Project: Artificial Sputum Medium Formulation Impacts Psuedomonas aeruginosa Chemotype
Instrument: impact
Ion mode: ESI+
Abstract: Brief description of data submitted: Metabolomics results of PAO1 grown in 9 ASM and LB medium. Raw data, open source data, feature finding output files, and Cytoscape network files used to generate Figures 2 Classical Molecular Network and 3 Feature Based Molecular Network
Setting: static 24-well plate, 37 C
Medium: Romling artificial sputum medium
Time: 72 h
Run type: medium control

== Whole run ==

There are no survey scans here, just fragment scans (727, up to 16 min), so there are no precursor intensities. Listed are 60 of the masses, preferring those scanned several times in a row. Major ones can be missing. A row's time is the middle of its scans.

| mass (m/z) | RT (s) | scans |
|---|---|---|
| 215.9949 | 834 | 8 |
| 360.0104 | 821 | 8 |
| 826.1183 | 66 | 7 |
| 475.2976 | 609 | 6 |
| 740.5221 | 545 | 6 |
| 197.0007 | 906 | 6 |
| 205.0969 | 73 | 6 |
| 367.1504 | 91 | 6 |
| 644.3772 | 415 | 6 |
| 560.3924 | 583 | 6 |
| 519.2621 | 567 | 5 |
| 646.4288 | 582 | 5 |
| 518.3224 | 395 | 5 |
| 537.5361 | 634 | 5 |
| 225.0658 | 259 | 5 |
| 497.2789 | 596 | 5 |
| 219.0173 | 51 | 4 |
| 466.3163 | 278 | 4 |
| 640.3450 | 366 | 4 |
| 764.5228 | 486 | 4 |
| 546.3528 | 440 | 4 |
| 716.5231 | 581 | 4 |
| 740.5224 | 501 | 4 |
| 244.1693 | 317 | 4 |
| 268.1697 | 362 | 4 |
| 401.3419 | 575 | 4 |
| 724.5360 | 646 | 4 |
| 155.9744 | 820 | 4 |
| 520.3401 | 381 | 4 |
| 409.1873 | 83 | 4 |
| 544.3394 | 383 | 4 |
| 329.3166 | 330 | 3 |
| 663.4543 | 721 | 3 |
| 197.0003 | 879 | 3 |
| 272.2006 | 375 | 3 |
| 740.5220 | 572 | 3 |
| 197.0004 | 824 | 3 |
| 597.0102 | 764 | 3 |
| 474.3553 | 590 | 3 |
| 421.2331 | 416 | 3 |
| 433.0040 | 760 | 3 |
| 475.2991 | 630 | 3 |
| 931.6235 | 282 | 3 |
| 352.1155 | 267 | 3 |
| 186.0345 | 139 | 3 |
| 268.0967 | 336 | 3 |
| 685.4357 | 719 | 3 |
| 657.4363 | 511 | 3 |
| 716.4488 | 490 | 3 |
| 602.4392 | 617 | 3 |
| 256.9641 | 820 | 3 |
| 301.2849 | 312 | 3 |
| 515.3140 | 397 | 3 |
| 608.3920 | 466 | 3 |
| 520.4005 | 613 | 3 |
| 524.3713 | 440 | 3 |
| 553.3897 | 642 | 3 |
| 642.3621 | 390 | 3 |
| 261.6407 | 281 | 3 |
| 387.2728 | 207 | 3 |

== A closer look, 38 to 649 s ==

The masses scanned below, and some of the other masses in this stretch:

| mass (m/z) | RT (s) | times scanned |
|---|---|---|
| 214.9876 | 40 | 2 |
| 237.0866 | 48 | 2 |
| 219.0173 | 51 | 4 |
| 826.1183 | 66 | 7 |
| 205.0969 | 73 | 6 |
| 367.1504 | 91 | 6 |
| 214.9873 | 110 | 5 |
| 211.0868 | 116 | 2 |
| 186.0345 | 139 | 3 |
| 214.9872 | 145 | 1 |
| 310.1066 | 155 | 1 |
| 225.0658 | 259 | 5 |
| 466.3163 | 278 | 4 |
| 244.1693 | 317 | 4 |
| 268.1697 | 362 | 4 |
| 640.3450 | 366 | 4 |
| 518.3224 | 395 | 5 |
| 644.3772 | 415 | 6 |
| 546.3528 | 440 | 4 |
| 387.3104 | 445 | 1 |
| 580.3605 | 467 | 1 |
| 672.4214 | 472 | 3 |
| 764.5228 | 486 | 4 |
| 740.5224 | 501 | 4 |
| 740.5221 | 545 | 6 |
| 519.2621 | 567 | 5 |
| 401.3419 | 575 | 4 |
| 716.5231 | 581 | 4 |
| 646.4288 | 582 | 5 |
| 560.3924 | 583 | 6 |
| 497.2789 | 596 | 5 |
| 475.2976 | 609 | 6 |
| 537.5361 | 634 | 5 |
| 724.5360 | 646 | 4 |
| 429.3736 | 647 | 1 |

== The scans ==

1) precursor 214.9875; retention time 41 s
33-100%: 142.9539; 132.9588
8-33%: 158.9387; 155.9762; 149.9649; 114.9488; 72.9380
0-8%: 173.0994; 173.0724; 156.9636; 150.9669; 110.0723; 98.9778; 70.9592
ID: Reads as inorganic or metal-containing ion.

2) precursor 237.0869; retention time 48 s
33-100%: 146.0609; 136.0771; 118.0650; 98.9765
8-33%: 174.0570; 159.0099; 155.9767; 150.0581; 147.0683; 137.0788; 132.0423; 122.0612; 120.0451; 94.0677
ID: Tentative composition C11H13N2O4+. This spectrum alone may not be enough to confirm it.
Ranked candidates for C11H12N2O4 [M+H]+:
  Formylkynurenine, NC(CC(=O)c1ccccc1NC=O)C(=O)O, p=0.47
  4-(2-aminophenyl)-2-formamido-4-oxobutanoic acid, Nc1ccccc1C(=O)CC(NC=O)C(=O)O, p=0.03
  something else, p=0.50
Annotated peaks:
  147.0683: C9H9NO+•
  146.0609: C9H8NO+ (C2H5NO3 lost)
  122.0612: C7H8NO+
  120.0451: C7H6NO+
  118.0650: C8H8N+

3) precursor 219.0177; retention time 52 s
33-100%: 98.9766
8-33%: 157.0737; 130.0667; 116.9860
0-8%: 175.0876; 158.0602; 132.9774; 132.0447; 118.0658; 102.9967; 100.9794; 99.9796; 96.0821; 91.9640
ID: Reads as inorganic or metal-containing ion. A better scan would help confirm this.

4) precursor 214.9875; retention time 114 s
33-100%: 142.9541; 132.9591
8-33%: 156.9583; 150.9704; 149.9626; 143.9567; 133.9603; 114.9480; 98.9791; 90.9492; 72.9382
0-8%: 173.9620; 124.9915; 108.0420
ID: Reads as inorganic or metal-containing ion.

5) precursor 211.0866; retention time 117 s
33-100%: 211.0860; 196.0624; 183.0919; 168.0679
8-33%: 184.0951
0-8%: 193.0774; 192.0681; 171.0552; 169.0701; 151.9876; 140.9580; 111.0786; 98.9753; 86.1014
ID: Ion C13H11N2O+, likely [M+H]+ of C13H10N2O; structure open. A better scan would help confirm this.
Ranked candidates for C13H10N2O [M+H]+:
  Pyocyanin, C[n+]1c2ccccc2nc2c([O-])cccc21, p=0.18
  something else, p=0.82
Annotated peaks:
  211.0860: C13H11N2O+ (precursor)
  193.0774: C13H9N2+ (H2O lost)
  183.0919: C12H11N2+ (CO lost)
  171.0552: C10H7N2O+ (C3H4 lost)
  168.0679: C11H8N2+•

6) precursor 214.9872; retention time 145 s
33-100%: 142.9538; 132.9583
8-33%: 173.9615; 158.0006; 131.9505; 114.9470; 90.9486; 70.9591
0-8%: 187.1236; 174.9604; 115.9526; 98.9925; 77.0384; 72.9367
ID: Reads as inorganic or metal-containing ion.

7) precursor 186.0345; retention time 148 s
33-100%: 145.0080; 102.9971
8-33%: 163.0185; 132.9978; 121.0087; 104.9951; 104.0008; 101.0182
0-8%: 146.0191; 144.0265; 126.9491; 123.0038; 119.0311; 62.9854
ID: Tentative composition C14H4N+. Possibly formed in the source. Some main peaks are unassigned, so the spectrum may be mixed.

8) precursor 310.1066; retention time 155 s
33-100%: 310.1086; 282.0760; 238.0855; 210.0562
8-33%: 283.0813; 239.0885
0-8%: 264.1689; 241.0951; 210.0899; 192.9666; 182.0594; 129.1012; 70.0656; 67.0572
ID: Tentative composition C18H16NO4+. A better scan would help confirm this.

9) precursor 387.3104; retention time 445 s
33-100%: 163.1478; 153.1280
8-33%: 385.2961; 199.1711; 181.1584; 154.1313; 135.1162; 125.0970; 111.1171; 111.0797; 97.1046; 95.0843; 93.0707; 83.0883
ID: Tentative composition C22H43O5+.
Ranked candidates for C22H42O5 [M+H]+:
  3-(10-hydroxydecanoyloxy)dodecanoic acid, CCCCCCCCCC(CC(=O)O)OC(=O)CCCCCCCCCO, p=0.23
  3-hydroxydecanoyl 3-hydroxydodecanoate, CCCCCCCCCC(O)CC(=O)OC(=O)CC(O)CCCCCCC, p=0.04
  something else, p=0.73
Annotated peaks:
  181.1584: C12H21O+
  163.1478: C12H19+
  153.1280: C10H17O+
  135.1162: C10H15+
  125.0970: C8H13O+
  111.1171: C8H15+
  111.0797: C7H11O+
  93.0707: C7H9+

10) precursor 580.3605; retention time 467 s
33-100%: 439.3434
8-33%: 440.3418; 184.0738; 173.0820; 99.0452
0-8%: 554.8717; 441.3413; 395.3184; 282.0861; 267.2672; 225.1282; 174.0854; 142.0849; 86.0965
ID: Tentative composition C28H55NO9P+.
Annotated peaks:
  439.3434: C26H47O5+
  225.1282: C16H17O+
  184.0738: C5H15NO4P+
  173.0820: C8H13O4+
  99.0452: C5H7O2+
  86.0965: C5H12N+

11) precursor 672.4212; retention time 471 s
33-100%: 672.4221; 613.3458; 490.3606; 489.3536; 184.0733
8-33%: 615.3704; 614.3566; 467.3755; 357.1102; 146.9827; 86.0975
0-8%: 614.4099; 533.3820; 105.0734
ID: Ion formula C33H64NNaO9P+; adduct and structure open. Class: Glycerophospholipids.
Annotated peaks:
  672.4221: C33H64NNaO9P+ (precursor)
  533.3820: C30H54NaO6+
  467.3755: C28H51O5+
  146.9827: C2H5NaO4P+
  86.0975: C5H12N+

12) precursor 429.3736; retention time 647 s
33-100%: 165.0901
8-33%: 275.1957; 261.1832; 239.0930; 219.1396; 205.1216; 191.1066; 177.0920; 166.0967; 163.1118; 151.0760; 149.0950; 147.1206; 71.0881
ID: Tentative composition C29H49O2+.

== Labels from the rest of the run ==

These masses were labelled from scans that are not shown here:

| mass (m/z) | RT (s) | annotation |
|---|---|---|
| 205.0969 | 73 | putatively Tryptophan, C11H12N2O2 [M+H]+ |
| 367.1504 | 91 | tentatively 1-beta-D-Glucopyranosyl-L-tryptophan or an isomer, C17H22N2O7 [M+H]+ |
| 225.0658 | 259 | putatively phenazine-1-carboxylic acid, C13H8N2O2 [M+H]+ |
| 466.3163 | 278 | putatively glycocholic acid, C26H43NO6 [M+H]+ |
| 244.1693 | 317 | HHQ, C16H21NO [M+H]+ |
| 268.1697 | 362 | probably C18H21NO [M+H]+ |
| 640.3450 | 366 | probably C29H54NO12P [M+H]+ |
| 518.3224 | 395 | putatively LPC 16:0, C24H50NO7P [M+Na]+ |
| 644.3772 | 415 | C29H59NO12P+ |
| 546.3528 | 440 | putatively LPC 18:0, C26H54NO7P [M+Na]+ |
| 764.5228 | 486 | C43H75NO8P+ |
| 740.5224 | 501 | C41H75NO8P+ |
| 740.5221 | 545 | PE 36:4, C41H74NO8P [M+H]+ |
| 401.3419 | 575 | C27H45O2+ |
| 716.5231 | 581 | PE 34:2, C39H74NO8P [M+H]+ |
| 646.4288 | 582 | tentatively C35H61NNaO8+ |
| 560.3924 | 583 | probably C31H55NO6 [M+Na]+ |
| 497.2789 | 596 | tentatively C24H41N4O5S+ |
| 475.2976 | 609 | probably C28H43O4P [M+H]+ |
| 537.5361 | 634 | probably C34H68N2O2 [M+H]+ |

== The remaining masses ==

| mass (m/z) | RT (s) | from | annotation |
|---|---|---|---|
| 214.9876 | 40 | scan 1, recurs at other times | probably an inorganic or metal-containing ion (perhaps background, or a peak's tail) |
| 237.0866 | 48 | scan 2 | tentatively C11H13N2O4+ |
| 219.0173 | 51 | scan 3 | probably an inorganic or metal-containing ion |
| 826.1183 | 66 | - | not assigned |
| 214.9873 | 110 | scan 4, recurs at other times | probably an inorganic or metal-containing ion (perhaps background, or a peak's tail) |
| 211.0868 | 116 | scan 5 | probably C13H10N2O [M+H]+ |
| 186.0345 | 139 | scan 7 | tentatively C14H4N+ (the spectrum may be mixed) |
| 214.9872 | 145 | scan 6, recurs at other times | probably an inorganic or metal-containing ion (perhaps background, or a peak's tail) |
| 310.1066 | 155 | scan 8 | tentatively C18H16NO4+ |
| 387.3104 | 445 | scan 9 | tentatively C22H43O5+ |
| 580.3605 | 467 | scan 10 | tentatively C28H55NO9P+ |
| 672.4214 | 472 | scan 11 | C33H64NNaO9P+ |
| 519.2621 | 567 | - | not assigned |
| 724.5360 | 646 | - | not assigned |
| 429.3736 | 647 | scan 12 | tentatively C29H49O2+ |